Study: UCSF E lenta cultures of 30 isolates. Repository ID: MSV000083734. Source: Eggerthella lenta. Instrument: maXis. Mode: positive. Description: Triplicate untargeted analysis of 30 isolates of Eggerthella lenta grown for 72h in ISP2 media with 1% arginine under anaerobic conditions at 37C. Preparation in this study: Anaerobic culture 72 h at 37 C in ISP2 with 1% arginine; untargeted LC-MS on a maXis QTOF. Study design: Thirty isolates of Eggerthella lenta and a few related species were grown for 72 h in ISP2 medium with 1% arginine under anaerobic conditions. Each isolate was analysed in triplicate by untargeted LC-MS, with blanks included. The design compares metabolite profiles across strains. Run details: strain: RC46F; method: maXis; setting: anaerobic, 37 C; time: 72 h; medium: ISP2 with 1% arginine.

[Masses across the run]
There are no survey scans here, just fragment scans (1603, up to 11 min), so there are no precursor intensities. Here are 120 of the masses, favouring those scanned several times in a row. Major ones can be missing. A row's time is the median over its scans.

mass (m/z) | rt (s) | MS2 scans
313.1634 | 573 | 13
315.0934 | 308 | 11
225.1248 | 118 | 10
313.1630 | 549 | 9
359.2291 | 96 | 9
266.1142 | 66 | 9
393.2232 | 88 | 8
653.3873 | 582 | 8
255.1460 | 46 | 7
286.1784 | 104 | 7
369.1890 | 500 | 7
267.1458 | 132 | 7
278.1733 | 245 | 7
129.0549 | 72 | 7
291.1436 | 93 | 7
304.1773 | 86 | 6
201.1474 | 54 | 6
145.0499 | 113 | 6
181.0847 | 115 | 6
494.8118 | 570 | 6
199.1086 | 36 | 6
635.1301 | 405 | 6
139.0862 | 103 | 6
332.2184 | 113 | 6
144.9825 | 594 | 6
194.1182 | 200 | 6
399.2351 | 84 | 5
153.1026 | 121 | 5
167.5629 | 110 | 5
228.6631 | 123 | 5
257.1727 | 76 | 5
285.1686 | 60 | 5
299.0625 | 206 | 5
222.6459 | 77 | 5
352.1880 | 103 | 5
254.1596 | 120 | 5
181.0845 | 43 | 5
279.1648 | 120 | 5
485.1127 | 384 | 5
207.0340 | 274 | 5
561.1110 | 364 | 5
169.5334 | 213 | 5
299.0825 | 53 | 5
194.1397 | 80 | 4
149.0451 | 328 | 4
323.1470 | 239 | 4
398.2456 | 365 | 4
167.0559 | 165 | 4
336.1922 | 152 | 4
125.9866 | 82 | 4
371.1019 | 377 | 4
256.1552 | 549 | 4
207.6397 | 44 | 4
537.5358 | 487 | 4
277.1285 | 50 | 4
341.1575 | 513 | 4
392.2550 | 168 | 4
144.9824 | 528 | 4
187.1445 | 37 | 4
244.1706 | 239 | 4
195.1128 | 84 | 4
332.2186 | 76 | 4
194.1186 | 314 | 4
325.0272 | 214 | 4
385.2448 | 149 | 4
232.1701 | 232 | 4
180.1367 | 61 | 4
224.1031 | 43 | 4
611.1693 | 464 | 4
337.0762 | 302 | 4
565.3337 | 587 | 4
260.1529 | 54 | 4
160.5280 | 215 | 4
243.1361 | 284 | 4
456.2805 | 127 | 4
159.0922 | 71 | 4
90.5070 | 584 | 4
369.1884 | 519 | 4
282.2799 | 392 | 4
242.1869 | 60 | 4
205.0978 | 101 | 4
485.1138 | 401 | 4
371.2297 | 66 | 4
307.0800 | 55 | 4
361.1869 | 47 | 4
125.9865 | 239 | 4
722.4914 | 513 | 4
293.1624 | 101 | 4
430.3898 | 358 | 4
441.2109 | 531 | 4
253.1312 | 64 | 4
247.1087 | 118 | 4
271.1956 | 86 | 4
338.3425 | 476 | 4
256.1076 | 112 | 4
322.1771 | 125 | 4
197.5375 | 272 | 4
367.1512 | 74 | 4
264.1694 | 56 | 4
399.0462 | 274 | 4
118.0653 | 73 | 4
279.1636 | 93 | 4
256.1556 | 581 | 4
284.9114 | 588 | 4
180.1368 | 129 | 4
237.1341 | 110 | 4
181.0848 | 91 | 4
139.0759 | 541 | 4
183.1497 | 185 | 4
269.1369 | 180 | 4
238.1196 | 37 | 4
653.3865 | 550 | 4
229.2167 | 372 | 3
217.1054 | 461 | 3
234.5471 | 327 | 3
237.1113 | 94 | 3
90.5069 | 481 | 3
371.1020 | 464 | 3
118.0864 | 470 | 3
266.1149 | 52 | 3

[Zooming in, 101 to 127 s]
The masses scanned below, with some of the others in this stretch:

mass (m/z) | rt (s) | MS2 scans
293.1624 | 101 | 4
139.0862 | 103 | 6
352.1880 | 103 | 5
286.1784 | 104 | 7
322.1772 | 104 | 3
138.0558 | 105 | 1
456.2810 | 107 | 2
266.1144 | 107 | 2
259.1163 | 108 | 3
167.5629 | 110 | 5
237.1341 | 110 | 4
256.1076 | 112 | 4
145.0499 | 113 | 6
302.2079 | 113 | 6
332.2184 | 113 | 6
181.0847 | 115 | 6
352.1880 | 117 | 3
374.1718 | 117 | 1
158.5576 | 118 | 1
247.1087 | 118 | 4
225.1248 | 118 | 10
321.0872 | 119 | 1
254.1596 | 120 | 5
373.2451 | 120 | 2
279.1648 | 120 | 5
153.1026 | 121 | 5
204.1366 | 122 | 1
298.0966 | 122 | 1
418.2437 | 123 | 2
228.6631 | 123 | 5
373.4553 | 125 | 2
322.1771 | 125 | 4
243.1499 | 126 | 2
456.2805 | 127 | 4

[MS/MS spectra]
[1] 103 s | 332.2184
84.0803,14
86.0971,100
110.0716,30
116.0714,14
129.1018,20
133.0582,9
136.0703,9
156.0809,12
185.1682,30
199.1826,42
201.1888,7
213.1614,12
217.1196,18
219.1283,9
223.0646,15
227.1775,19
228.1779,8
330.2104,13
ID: Tentative composition C15H30N3O5+. (p = 0.61).
Peaks:
m/z 217.1196 C9H17N2O4+ loss of C6H13NO
m/z 213.1614 C11H21N2O2+ loss of C4H9NO3
m/z 156.0809 C11H10N+
m/z 129.1018 C6H13N2O+
m/z 116.0714 C5H10NO2+
m/z 110.0716 C5H8N3+
m/z 86.0971 C5H12N+
m/z 84.0803 C5H10N+
Ranked candidates for C15H29N3O5 [M+H]+:
Ile-Leu-Ser, CCC(C)C(N)C(=O)NC(CC(C)C)C(=O)NC(CO)C(=O)O, p=14%
Ile-Ser-Ile, CCC(C)C(N)C(=O)NC(CO)C(=O)NC(C(=O)O)C(C)CC, p=8%
Ile-Val-Thr, CCC(C)C(N)C(=O)NC(C(=O)NC(C(=O)O)C(C)O)C(C)C, p=7%
Ile-Ile-Ser, CCC(C)C(N)C(=O)NC(C(=O)NC(CO)C(=O)O)C(C)CC, p=6%
Leu-Ile-Ser, CCC(C)C(NC(=O)C(N)CC(C)C)C(=O)NC(CO)C(=O)O, p=6%
other, p=59%

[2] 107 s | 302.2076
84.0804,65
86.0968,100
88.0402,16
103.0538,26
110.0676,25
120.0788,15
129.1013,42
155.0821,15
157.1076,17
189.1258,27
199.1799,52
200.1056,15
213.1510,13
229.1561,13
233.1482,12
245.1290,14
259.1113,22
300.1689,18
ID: Likely formula C14H27N3O4 ([M+H]+, ion C14H28N3O4+). A better scan would help confirm this. (p = 0.93).
Peaks:
m/z 229.1561 C11H21N2O3+ loss of C3H7NO
m/z 199.1799 C11H23N2O+ loss of C3H5NO3
m/z 189.1258 C11H15N3+•
m/z 155.0821 C7H11N2O2+ loss of C7H17NO2
m/z 103.0538 C8H7+
m/z 88.0402 C3H6NO2+
m/z 86.0968 C5H12N+
m/z 84.0804 C5H10N+

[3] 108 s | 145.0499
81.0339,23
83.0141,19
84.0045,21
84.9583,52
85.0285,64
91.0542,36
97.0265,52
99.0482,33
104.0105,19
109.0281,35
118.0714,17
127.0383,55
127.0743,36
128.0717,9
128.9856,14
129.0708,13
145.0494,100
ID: Composition C6H9O4+; not identified further. A better scan would help confirm this.

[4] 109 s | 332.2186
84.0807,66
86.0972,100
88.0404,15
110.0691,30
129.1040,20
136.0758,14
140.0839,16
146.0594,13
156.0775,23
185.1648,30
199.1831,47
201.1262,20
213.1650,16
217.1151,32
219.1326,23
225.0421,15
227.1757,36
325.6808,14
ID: Tentative composition C15H30N3O5+. (p = 0.60).
Peaks:
m/z 227.1757 C12H23N2O2+ loss of C3H7NO3
m/z 201.1262 C12H15N3+•
m/z 185.1648 C10H21N2O+ loss of C5H9NO4
m/z 156.0775 C6H10N3O2+ loss of C9H20O3
m/z 146.0594 C9H8NO+
m/z 136.0758 C8H10NO+
m/z 88.0404 C3H6NO2+
m/z 86.0972 C5H12N+
m/z 84.0807 C5H10N+
Ranked candidates for C15H29N3O5 [M+H]+:
Ile-Ile-Ser, CCC(C)C(N)C(=O)NC(C(=O)NC(CO)C(=O)O)C(C)CC, p=5%
Marimastat, CNC(=O)C(NC(=O)C(CC(C)C)C(O)C(=O)NO)C(C)(C)C, p=5%
Ile-Leu-Ser, CCC(C)C(N)C(=O)NC(CC(C)C)C(=O)NC(CO)C(=O)O, p=4%
Leu-Leu-Ser, CC(C)CC(N)C(=O)NC(CC(C)C)C(=O)NC(CO)C(=O)O, p=4%
other, p=82%

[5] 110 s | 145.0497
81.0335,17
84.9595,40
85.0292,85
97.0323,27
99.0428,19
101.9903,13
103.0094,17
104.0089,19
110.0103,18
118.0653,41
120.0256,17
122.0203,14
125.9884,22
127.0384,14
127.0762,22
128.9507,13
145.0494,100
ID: Composition C6H9O4+; not identified further. A better scan would help confirm this.

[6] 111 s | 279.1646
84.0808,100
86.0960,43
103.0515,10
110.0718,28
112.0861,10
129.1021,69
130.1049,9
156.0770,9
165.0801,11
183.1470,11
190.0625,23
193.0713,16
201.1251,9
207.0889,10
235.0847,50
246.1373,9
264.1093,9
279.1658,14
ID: Small ions: 86.0960 C5H12N+, 84.0808 C5H10N+. No formula scored well. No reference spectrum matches.

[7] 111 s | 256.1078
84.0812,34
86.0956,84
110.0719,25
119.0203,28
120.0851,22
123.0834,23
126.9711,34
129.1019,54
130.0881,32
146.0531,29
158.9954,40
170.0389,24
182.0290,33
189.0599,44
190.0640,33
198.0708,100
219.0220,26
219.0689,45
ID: Tentative composition C14H14N3O2+. May be an in-source fragment. Much of the strong signal is not assigned to this ion.

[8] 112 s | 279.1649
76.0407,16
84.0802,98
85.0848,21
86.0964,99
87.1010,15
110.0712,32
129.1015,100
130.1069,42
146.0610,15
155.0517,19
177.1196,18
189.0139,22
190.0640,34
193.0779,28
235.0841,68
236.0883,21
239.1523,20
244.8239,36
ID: Small ions: 110.0712 C5H8N3+, 86.0964 C5H12N+, 84.0802 C5H10N+. No formula scored well. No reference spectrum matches.

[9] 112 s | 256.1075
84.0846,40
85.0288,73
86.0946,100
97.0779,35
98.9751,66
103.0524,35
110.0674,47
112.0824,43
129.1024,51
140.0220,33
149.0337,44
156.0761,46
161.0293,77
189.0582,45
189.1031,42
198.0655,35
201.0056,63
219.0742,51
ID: Tentative composition C14H14N3O2+. May be an in-source fragment. Much of the strong signal is not assigned to this ion.

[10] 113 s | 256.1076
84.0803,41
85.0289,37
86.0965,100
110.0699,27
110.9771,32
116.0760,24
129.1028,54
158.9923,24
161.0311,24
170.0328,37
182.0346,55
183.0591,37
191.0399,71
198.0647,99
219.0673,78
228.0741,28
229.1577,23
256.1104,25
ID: Tentative composition C14H14N3O2+. May be an in-source fragment. Much of the strong signal is not assigned to this ion.

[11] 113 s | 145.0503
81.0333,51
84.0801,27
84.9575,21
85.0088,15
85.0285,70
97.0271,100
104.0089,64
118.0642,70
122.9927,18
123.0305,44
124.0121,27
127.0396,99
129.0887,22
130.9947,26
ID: Precursor loses H2O to 127.0396, C2H4O2 to 85.0285, CH2O2 + H2O to 81.0333. Small ions: 127.0396 C6H7O3+, 85.0285 C4H5O2+, 84.0801 C5H10N+. No formula scored well. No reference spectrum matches.

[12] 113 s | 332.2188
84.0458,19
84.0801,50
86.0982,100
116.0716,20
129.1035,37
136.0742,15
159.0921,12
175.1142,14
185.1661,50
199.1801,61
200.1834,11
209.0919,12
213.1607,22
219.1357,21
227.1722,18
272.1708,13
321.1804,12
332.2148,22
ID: Tentative composition C15H30N3O5+. (p = 0.60).
Peaks:
m/z 332.2148 C15H30N3O5+ precursor
m/z 219.1357 C9H19N2O4+ loss of C6H11NO
m/z 213.1607 C11H21N2O2+ loss of C4H9NO3
m/z 199.1801 C11H23N2O+ loss of C4H7NO4
m/z 185.1661 C10H21N2O+ loss of C5H9NO4
m/z 159.0921 C10H11N2+
m/z 129.1035 C6H13N2O+
m/z 116.0716 C5H10NO2+
m/z 84.0801 C5H10N+
Ranked candidates for C15H29N3O5 [M+H]+:
Ile-Ile-Ser, CCC(C)C(N)C(=O)NC(C(=O)NC(CO)C(=O)O)C(C)CC, p=19%
Ile-Leu-Ser, CCC(C)C(N)C(=O)NC(CC(C)C)C(=O)NC(CO)C(=O)O, p=9%
Leu-Ile-Ser, CCC(C)C(NC(=O)C(N)CC(C)C)C(=O)NC(CO)C(=O)O, p=6%
Ile-Ser-Ile, CCC(C)C(N)C(=O)NC(CO)C(=O)NC(C(=O)O)C(C)CC, p=6%
Leu-Leu-Ser, CC(C)CC(N)C(=O)NC(CC(C)C)C(=O)NC(CO)C(=O)O, p=4%
other, p=56%

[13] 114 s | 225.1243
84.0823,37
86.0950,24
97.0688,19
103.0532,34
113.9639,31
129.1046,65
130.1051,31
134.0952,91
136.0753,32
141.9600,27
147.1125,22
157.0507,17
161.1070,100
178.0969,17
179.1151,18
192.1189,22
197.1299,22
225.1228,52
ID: Tentative composition C11H17N2O3+.

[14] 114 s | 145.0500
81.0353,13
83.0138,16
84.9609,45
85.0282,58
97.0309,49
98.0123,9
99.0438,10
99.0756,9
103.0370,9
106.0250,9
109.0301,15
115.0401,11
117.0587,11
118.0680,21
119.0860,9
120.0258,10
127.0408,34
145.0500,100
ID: Composition C6H9O4+; not identified further. A better scan would help confirm this.

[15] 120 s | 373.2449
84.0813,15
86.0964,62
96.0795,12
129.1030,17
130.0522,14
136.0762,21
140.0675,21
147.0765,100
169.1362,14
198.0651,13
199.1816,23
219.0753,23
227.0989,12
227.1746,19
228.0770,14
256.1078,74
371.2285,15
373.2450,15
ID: Likely formula C17H32N4O5 ([M+H]+, ion C17H33N4O5+). (p = 0.94).
Peaks:
m/z 373.2450 C17H33N4O5+ precursor
m/z 227.1746 C12H23N2O2+ loss of C5H10N2O3
m/z 199.1816 C11H23N2O+ loss of C6H10N2O4
m/z 198.0651 C8H10N2O4+•
m/z 147.0765 C5H11N2O3+
m/z 136.0762 C8H10NO+
m/z 130.0522 C8H6N2+•
m/z 129.1030 C6H13N2O+
m/z 86.0964 C5H12N+
m/z 84.0813 C5H10N+

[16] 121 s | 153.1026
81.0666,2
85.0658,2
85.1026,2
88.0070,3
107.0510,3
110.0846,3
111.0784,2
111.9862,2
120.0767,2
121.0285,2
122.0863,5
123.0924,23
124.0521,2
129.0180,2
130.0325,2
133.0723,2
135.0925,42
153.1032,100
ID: Likely formula C8H12N2O ([M+H]+, ion C8H13N2O+). (p = 0.93). Likely class: Diazines. A better scan would help confirm this.
Peaks:
m/z 153.1032 C8H13N2O+ precursor
m/z 135.0925 C8H11N2+ loss of H2O
m/z 123.0924 C7H11N2+ loss of CH2O
m/z 85.0658 C5H9O+ loss of C3H4N2
Ranked candidates for C8H12N2O [M+H]+:
2-(3,6-dimethylpyrazin-2-yl)ethanol, Cc1cnc(C)c(CCO)n1, p=18%
Cc1cnc(CCO)c(C)n1 (in silico), p=5%
2-(5,6-dimethylpyrazin-2-yl)ethanol, Cc1ncc(CCO)nc1C, p=3%
other, p=74%

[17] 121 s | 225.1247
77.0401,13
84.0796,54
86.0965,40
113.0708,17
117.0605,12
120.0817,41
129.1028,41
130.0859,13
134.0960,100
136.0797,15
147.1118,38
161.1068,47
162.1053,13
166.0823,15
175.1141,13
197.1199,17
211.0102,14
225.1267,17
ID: Tentative composition C11H17N2O3+. (p = 0.69).
Peaks:
m/z 161.1068 C10H13N2+ loss of CH2O2 + H2O
m/z 134.0960 C9H12N+ loss of C2H5NO3
m/z 130.0859 C6H12NO2+ loss of C5H5NO
m/z 129.1028 C6H13N2O+ loss of C5H4O2
m/z 120.0817 C8H10N+ loss of C3H7NO3
m/z 113.0708 C5H9N2O+ loss of C6H8O2
m/z 86.0965 C5H12N+ loss of C6H5NO3

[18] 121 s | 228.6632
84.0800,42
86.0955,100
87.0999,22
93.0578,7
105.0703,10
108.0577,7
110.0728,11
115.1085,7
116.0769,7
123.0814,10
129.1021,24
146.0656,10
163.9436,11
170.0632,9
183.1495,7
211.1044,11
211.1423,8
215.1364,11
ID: No formula scored well. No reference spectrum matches.

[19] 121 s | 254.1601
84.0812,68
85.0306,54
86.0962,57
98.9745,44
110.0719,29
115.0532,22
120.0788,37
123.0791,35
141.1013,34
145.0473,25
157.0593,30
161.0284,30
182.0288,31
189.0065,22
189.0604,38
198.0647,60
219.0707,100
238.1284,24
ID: Composition C10H24NO6+; not identified further. This ion alone may not settle the call. Much of the strong signal is not assigned to this ion.

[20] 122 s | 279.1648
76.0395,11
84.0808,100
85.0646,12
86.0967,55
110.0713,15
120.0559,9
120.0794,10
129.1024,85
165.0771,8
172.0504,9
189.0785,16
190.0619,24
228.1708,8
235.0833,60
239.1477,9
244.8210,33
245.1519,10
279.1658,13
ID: Small ions: 86.0967 C5H12N+, 84.0808 C5H10N+, 76.0395 C2H6NO2+. No formula scored well. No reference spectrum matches.

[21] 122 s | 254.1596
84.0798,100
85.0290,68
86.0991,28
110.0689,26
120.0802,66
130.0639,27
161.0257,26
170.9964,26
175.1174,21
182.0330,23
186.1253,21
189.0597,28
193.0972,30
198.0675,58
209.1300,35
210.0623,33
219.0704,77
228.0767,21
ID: Tentative composition C10H24NO6+. This ion alone may not settle the call. Much of the strong signal is not assigned to this ion.

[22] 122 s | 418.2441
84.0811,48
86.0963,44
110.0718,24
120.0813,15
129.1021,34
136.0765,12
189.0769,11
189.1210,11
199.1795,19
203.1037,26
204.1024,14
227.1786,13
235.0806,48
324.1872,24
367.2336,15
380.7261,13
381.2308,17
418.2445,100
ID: Small ions: 136.0765 C8H10NO+, 120.0813 C8H10N+, 86.0963 C5H12N+, 84.0811 C5H10N+. No formula scored well. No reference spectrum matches.

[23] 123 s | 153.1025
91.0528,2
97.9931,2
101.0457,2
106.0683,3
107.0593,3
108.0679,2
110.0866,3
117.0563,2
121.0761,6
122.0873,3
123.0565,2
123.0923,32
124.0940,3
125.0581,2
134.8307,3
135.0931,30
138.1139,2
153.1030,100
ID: Likely formula C8H12N2O ([M+H]+, ion C8H13N2O+). (p = 0.93). Likely class: Diazines. A better scan would help confirm this.
Peaks:
m/z 153.1030 C8H13N2O+ precursor
m/z 123.0923 C7H11N2+ loss of CH2O
m/z 123.0565 C6H7N2O+ loss of C2H6
m/z 121.0761 C7H9N2+ loss of CH4O
Ranked candidates for C8H12N2O [M+H]+:
2-(3,6-dimethylpyrazin-2-yl)ethanol, Cc1cnc(C)c(CCO)n1, p=18%
Cc1cnc(CCO)c(C)n1 (in silico), p=5%
2-(5,6-dimethylpyrazin-2-yl)ethanol, Cc1ncc(CCO)nc1C, p=3%
other, p=74%

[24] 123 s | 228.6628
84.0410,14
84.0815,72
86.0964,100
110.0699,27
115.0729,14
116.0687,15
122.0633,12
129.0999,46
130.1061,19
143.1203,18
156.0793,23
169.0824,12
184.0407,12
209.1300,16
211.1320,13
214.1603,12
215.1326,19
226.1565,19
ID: No formula scored well. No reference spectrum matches.

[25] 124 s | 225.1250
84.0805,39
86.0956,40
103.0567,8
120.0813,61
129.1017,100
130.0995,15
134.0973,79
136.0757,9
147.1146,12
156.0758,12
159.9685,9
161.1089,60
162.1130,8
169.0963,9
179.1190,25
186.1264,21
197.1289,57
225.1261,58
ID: Precursor loses CO to 197.1289, CH2O2 to 179.1190, CH2O2 + H2O to 161.1089. Small ions: 134.0973 C9H12N+, 120.0813 C8H10N+, 86.0956 C5H12N+, 84.0805 C5H10N+. Candidate ion formulas, none certain: C11H17N2O3+ 0.39. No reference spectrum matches.

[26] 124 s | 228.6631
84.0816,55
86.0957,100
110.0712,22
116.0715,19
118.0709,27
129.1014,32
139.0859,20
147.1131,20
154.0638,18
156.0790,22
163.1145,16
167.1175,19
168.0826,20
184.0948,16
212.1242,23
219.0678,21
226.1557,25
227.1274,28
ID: No formula scored well. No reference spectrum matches.

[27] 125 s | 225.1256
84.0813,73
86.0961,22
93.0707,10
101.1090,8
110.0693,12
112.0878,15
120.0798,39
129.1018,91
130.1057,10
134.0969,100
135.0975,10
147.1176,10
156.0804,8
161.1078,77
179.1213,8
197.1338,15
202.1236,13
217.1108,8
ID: Likely formula C11H16N2O3 ([M+H]+, ion C11H17N2O3+). (p = 0.71). Likely class: Carboxylic acids and derivatives.
Peaks:
m/z 161.1078 C10H13N2+ loss of CH2O2 + H2O
m/z 134.0969 C9H12N+ loss of C2H5NO3
m/z 129.1018 C6H13N2O+ loss of C5H4O2
m/z 93.0707 C7H9+ loss of C4H8N2O3
m/z 86.0961 C5H12N+ loss of C6H5NO3
m/z 84.0813 C5H10N+ loss of C6H7NO3

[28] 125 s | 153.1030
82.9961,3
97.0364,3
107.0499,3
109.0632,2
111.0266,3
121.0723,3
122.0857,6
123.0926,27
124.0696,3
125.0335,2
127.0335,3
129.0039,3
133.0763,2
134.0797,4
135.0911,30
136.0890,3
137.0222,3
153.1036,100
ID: Likely formula C8H12N2O ([M+H]+, ion C8H13N2O+). (p = 0.87). Likely class: Diazines. A better scan would help confirm this.
Peaks:
m/z 153.1036 C8H13N2O+ precursor
m/z 135.0911 C8H11N2+ loss of H2O
m/z 123.0926 C7H11N2+ loss of CH2O
m/z 107.0499 C7H7O+ loss of CH6N2
Ranked candidates for C8H12N2O [M+H]+:
2-(3,6-dimethylpyrazin-2-yl)ethanol, Cc1cnc(C)c(CCO)n1, p=13%
CCc1cncc(CCO)n1 (in silico), p=3%
Cc1cnc(CCO)c(C)n1 (in silico), p=3%
CCc1cnc(CCO)cn1 (in silico), p=3%
other, p=78%

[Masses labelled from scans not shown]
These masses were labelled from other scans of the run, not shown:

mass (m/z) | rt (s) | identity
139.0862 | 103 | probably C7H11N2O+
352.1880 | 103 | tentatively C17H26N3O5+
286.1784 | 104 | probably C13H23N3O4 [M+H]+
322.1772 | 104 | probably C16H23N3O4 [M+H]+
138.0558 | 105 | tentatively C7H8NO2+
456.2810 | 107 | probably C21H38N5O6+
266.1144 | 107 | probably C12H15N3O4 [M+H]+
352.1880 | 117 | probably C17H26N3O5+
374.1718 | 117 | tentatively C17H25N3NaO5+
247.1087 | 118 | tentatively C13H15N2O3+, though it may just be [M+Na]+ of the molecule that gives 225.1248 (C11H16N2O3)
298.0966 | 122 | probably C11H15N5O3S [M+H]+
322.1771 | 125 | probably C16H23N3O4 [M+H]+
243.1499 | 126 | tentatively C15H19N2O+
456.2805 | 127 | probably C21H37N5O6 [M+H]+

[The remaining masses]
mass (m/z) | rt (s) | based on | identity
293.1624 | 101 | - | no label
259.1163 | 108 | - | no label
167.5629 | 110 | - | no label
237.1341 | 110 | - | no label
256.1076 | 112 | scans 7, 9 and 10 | tentatively C14H14N3O2+ (the spectrum may be mixed)
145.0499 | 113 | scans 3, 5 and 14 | probably C6H9O4+
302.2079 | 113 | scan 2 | probably C14H27N3O4 [M+H]+
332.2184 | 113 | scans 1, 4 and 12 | tentatively C15H30N3O5+
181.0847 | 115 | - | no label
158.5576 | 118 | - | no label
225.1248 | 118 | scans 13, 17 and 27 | probably C11H16N2O3 [M+H]+
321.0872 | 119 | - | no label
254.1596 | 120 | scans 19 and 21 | probably C10H24NO6+ (the spectrum may be mixed)
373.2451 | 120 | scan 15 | probably C17H32N4O5 [M+H]+
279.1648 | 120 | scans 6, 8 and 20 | no label
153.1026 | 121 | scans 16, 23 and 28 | probably C8H12N2O [M+H]+
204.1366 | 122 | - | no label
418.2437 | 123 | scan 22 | no label
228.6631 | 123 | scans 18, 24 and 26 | no label
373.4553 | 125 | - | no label